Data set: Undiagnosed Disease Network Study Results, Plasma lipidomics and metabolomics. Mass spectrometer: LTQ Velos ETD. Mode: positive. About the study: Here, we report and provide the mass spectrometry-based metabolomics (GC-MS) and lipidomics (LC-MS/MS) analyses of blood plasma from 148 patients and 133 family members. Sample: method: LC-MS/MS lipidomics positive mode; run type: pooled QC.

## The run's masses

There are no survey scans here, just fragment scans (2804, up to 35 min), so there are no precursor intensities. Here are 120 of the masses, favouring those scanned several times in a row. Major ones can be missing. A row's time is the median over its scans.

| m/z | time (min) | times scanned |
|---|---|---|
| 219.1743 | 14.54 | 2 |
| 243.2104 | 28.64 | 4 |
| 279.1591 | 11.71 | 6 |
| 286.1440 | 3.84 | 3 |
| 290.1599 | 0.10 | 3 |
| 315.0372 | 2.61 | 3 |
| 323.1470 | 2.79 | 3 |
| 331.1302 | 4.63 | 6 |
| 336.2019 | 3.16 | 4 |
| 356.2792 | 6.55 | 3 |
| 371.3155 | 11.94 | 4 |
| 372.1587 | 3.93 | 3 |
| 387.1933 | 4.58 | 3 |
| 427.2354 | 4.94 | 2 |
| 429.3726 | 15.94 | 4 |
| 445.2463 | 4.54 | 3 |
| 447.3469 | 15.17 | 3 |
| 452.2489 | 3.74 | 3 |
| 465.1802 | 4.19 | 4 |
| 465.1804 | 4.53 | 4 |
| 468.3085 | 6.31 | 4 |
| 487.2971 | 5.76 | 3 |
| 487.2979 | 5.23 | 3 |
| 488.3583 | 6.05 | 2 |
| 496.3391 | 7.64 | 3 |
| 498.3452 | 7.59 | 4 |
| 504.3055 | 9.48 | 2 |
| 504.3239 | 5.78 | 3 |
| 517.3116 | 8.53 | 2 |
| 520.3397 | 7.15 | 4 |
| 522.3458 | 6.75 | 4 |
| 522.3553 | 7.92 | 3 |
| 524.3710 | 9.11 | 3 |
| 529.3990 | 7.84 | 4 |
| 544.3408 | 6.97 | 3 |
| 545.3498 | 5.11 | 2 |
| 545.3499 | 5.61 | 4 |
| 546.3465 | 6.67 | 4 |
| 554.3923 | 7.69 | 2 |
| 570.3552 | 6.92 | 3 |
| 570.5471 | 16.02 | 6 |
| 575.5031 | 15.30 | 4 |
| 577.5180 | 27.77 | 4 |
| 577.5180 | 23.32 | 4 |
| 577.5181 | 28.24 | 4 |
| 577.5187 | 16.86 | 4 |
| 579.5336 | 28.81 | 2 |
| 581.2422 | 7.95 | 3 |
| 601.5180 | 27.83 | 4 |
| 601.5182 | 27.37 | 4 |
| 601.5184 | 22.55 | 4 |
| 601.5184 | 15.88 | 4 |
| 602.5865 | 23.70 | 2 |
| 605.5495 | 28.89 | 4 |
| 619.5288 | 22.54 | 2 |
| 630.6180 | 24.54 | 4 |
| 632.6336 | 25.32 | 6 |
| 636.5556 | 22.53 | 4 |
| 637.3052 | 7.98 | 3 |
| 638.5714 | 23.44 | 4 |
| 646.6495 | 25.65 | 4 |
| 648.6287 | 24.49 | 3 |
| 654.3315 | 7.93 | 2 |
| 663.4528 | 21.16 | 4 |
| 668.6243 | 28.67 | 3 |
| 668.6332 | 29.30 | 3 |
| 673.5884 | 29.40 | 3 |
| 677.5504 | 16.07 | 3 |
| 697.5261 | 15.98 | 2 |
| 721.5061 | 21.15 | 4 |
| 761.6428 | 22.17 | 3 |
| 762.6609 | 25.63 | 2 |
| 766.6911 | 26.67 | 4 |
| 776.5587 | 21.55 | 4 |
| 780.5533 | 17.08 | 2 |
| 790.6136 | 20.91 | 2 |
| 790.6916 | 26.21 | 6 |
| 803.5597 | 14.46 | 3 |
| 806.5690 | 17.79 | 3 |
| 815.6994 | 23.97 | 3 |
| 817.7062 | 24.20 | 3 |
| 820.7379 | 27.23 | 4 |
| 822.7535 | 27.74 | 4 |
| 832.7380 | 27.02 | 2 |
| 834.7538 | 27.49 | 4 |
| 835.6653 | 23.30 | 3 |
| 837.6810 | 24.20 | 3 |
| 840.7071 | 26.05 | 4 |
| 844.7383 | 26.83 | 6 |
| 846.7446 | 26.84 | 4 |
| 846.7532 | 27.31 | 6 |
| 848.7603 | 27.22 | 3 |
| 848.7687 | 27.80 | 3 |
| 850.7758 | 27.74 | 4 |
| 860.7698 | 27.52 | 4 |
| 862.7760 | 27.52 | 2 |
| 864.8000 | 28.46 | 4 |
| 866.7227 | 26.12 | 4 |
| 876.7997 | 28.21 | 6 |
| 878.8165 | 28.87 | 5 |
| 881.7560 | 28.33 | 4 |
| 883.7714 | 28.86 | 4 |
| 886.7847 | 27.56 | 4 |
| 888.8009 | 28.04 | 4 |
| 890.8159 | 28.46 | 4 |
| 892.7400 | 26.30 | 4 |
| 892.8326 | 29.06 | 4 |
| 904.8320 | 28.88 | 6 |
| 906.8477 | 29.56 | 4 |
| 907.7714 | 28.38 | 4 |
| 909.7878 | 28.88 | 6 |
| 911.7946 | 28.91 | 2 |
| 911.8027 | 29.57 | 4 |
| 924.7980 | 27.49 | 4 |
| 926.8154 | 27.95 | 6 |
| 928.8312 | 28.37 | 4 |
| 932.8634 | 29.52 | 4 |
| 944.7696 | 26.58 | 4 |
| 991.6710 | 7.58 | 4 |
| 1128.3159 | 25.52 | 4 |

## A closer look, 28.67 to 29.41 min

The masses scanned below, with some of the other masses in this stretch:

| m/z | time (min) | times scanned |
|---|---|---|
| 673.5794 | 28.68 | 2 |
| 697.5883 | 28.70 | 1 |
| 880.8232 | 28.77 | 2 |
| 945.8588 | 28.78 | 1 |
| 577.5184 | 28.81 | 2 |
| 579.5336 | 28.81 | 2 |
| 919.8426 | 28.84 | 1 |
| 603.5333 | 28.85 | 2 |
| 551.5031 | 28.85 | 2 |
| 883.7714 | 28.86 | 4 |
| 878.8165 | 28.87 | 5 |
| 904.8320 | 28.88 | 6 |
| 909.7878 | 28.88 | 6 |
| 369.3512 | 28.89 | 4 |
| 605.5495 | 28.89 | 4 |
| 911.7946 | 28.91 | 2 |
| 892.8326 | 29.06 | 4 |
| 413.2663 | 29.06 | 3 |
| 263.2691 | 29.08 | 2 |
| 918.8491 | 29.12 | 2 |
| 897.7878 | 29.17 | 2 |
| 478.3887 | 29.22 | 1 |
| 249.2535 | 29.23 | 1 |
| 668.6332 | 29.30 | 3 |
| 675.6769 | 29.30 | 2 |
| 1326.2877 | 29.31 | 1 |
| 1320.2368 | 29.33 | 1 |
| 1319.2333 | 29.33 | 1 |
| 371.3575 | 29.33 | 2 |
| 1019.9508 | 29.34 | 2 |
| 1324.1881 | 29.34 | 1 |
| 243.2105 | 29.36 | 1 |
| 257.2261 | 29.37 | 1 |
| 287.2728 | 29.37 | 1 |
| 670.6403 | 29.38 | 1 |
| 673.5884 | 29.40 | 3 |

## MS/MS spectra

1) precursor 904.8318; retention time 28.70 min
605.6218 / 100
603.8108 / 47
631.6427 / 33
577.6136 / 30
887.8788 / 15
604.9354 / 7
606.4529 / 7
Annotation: Best ion formula, uncertain: C57H110NO6+. (p = 0.83).
Peak formulas, by exact mass: 605.6218 C41H81O2+

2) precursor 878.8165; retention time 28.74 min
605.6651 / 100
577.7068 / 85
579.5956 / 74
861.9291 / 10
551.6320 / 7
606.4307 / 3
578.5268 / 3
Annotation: Best ion formula, uncertain: C55H108NO6+.

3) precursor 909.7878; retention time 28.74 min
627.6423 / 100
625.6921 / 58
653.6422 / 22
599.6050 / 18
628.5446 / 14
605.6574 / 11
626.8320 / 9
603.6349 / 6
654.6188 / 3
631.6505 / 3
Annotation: Ion C57H106NaO6+, likely [M+Na]+ of C57H106O6; structure open. This scan alone may not settle the call. (p = 0.92).
Peak formulas, by exact mass: 653.6422 C42H85O4+; 628.5446 C41H72O4+•; 605.6574 C42H85O+

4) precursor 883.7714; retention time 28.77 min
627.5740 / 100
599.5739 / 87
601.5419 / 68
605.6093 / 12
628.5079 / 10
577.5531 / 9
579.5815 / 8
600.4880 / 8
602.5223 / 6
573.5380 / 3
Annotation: Ion C55H104NaO6+, likely [M+Na]+ of C55H104O6; structure open. This scan alone may not settle the call. (p = 0.91).
Peak formulas, by exact mass: 627.5740 C42H75O3+; 601.5419 C36H73O6+

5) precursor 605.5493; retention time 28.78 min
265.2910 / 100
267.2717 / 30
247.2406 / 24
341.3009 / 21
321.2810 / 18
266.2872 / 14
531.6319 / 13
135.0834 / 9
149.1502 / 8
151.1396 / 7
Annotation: Best ion formula, uncertain: C39H73O4+.

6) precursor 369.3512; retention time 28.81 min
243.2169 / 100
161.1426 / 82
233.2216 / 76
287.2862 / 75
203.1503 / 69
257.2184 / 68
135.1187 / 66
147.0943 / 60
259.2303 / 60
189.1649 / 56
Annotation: Best ion formula, uncertain: C27H45+. This scan alone may not settle the call. Much of the strong signal is not assigned to this ion.

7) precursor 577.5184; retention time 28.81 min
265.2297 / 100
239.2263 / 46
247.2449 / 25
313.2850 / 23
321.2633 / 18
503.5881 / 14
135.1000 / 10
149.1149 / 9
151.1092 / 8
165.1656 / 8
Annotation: Best ion formula, uncertain: C37H69O4+. This scan alone may not settle the call. Much of the strong signal is not assigned to this ion.

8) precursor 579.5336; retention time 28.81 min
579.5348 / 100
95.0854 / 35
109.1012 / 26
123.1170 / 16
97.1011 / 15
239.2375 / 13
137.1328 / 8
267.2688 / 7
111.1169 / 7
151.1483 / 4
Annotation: Best ion formula, uncertain: C37H71O4+.
Peak formulas, by exact mass: 579.5348 C37H71O4+ (precursor); 267.2688 C18H35O+; 239.2375 C16H31O+; 151.1483 C11H19+; 137.1328 C10H17+; 123.1170 C9H15+; 111.1169 C8H15+; 109.1012 C8H13+; 97.1011 C7H13+; 95.0854 C7H11+

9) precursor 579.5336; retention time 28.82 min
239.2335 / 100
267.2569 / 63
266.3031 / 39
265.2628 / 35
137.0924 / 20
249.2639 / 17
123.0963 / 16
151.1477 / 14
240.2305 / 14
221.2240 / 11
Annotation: The ion is C37H71O4+. This scan alone may not settle the call.

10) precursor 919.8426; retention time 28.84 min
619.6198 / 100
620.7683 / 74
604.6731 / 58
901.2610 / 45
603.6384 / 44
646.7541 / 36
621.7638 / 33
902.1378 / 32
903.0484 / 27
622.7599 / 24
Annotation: Best ion formula, uncertain: C57H111N2O6+. This ion alone may not settle the call.

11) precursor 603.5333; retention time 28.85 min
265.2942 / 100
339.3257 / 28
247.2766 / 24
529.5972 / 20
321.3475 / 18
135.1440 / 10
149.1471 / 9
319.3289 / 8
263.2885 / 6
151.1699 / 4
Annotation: The ion is C39H71O4+. This scan alone may not settle the call. Much of the strong signal is not assigned to this ion.

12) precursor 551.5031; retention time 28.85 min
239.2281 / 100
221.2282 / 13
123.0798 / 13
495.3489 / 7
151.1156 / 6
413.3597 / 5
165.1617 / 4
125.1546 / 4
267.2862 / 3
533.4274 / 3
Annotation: The ion is C35H67O4+. This scan alone may not settle the call.

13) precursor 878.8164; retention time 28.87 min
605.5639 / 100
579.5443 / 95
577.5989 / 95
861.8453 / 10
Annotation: Appears at about the same time as scan 4, and the two masses fit one molecule, C55H104O6, as [M+Na]+ there and [M+NH4]+ here. The ion is then C55H108NO6+.

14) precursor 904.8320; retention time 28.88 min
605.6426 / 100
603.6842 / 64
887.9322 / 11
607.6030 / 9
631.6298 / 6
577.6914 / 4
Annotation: Appears at about the same time as scan 3, and the two masses fit one molecule, C57H106O6, as [M+Na]+ there and [M+NH4]+ here. That would make the ion C57H110NO6+.

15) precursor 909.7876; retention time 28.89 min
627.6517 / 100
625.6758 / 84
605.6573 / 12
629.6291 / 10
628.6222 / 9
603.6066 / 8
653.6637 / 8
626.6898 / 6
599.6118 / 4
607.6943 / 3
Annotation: The ion is C57H106NaO6+. This scan alone may not settle the call.

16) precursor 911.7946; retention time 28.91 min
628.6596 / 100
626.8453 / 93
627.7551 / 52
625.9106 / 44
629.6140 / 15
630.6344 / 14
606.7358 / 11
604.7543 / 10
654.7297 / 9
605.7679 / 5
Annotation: The ion is C57H106NaO6+. The selected precursor is its M+2 isotope peak.

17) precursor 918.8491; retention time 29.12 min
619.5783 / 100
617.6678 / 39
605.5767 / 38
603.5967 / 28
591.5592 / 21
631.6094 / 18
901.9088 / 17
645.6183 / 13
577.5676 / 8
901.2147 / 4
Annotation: The ion is C58H112NO6+.

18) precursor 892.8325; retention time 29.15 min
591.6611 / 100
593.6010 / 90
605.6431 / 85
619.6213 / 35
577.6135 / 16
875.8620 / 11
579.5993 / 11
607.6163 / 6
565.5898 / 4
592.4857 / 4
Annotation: Best ion formula, uncertain: C56H110NO6+. This scan alone may not settle the call.

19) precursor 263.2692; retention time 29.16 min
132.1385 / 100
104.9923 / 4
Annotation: Best ion formula, uncertain: C14H35N2O2+. (p = 0.74).
Peak formulas, by exact mass: 132.1385 C7H18NO+

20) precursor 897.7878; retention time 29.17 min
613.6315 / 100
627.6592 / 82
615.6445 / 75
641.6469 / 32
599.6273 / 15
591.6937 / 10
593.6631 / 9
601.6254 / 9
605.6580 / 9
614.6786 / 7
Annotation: Best ion formula, uncertain: C56H106NaO6+. This scan alone may not settle the call.

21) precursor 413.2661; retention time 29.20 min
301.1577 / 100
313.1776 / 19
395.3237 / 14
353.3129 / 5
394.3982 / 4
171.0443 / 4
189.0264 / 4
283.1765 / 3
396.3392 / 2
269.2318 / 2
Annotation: Best ion formula, uncertain: C24H38NaO4+. This scan alone may not settle the call.

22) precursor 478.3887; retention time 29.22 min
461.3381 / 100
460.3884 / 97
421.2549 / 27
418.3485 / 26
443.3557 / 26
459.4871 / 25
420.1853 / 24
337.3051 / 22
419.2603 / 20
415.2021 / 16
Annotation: Best ion formula, uncertain: C29H52NO4+. Much of the strong signal is not assigned to this ion.

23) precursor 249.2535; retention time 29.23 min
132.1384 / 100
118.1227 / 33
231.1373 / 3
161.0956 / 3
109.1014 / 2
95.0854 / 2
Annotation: Fragments with one fitting formula: 132.1384 C7H18NO+, 118.1227 C6H16NO+. Formula: undetermined. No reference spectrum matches.

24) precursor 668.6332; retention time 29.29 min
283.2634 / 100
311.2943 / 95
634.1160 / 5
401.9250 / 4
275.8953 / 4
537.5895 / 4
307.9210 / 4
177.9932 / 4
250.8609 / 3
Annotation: A weak lead: CE 18:1, C45H78O2, [M+NH4]+. (p = 0.53).
Peak formulas, by exact mass: 311.2943 C20H39O2+; 283.2634 C18H35O2+

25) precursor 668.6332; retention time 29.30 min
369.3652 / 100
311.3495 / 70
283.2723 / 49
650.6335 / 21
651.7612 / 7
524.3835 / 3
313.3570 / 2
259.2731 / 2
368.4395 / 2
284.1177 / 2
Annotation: Best ion formula, uncertain: C45H82NO2+. Much of the strong signal is not assigned to this ion.

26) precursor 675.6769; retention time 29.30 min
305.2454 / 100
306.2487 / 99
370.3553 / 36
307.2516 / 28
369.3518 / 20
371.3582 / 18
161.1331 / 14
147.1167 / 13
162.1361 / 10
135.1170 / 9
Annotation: Fragments with one fitting formula: 161.1331 C12H17+, 147.1167 C11H15+, 135.1170 C10H15+. Formula: undetermined. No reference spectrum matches.

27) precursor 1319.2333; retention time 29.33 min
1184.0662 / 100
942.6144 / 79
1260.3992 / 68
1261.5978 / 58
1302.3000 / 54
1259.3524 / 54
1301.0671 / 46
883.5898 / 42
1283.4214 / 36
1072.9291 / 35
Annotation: Best ion formula, uncertain: C90H160NO4+. This ion alone may not settle the call.

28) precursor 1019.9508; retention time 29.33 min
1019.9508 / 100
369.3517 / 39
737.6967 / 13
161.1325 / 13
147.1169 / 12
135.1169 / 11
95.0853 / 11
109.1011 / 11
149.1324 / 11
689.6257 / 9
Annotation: Ion C72H123O2+, likely [M+H]+ of C72H122O2; structure open. This scan alone may not settle the call. (p = 0.71).
Peak formulas, by exact mass: 1019.9508 C72H123O2+ (precursor); 737.6967 C54H89+; 689.6257 C48H81O2+; 369.3517 C27H45+; 161.1325 C12H17+; 149.1324 C11H17+; 147.1169 C11H15+; 135.1169 C10H15+; 109.1011 C8H13+; 95.0853 C7H11+
Ranked candidates for C72H122O2 [M+H]+: CC(C)CCCC(C)C1CCC2C3CC=C4CC(CCCCCCCCC=CCCCCCCCC(=O)OC5CCC6(C)C(=CCC7C6CCC6(C)C(C(C)CCCC(C)C)CCC76)C5)CCC4(C)C3CCC12C 25%; none of these 75%

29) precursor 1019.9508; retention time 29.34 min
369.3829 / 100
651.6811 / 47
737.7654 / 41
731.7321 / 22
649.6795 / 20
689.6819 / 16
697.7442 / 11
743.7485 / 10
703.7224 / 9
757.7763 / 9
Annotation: Best ion formula, uncertain: C72H123O2+. This scan alone may not settle the call. Much of the strong signal is not assigned to this ion.

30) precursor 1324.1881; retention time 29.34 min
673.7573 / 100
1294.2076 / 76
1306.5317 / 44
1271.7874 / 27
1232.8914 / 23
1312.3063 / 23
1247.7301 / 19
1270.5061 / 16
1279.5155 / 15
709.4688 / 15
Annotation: Best ion formula, uncertain: C90H156NaO4+. This ion alone may not settle the call.

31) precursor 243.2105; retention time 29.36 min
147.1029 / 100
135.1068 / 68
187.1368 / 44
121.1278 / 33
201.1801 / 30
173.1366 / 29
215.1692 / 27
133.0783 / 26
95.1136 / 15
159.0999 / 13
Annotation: The ion is C18H27+. This scan alone may not settle the call. Much of the strong signal is not assigned to this ion.

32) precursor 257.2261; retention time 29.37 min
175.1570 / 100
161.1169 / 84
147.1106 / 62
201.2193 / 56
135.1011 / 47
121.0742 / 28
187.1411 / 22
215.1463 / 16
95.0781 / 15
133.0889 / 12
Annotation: The ion is C19H29+. This scan alone may not settle the call. Much of the strong signal is not assigned to this ion.

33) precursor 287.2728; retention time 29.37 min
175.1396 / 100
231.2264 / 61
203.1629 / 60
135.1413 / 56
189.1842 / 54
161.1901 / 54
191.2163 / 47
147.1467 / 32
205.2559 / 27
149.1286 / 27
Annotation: The ion is C21H35+. This scan alone may not settle the call. Much of the strong signal is not assigned to this ion.

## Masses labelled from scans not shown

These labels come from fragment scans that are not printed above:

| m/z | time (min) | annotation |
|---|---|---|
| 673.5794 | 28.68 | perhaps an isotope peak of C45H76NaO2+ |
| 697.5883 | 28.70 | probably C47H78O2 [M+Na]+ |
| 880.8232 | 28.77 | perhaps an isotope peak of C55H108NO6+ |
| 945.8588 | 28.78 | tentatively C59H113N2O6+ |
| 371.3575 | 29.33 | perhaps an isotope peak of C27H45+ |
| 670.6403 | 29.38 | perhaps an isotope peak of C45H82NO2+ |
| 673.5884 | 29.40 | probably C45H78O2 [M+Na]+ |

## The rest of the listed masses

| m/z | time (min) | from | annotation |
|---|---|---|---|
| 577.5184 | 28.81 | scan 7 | tentatively C37H69O4+ (the spectrum may be mixed) |
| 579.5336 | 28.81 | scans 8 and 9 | tentatively C37H71O4+ |
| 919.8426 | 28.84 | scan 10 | tentatively C57H111N2O6+ |
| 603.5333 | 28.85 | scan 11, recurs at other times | probably C39H71O4+ (the spectrum may be mixed) (perhaps background, or a peak's tail) |
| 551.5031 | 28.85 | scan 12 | probably C35H67O4+ |
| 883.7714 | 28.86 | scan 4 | probably C55H104O6 [M+Na]+ |
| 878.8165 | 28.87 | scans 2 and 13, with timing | probably [M+NH4]+ of the molecule that gives 883.7714 (C55H104O6) |
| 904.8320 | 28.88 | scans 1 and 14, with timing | probably [M+NH4]+ of the molecule that gives 909.7878 (C57H106O6) |
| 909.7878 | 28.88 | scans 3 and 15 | probably C57H106O6 [M+Na]+ |
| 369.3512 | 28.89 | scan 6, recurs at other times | tentatively C27H45+ (the spectrum may be mixed) (perhaps background, or a peak's tail) |
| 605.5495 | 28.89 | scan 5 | tentatively C39H73O4+ |
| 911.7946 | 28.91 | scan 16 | perhaps an isotope peak of C57H106NaO6+ |
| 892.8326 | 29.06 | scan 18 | tentatively C56H110NO6+ |
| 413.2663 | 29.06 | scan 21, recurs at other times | tentatively C24H38NaO4+ (perhaps background, or a peak's tail) |
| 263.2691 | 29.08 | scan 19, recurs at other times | tentatively C14H35N2O2+ (perhaps background, or a peak's tail) |
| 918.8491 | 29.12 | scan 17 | probably C58H112NO6+ |
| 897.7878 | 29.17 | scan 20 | tentatively C56H106NaO6+ |
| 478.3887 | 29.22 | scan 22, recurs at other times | tentatively C29H52NO4+ (the spectrum may be mixed) (perhaps background, or a peak's tail) |
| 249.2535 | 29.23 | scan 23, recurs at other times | unlabelled (perhaps background, or a peak's tail) |
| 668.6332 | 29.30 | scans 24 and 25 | tentatively CE 18:1, C45H78O2 [M+NH4]+ |
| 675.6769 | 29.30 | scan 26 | unlabelled |
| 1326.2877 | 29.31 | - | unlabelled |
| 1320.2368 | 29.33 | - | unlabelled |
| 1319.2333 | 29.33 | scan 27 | tentatively C90H160NO4+ |
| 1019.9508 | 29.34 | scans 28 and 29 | probably C72H122O2 [M+H]+ |
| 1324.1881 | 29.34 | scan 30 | tentatively C90H156NaO4+ |
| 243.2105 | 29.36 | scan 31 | probably C18H27+ (the spectrum may be mixed) |
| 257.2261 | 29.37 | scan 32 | probably C19H29+ (the spectrum may be mixed) |
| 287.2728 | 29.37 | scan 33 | probably C21H35+ (the spectrum may be mixed) |

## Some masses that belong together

- At 28.86 min, 2 masses probably come from one molecule, C55H104O6: 883.7714 [M+Na]+ and 878.8165 [M+NH4]+.
- At 28.88 min, 2 masses probably come from one molecule, C57H106O6: 909.7878 [M+Na]+ and 904.8320 [M+NH4]+.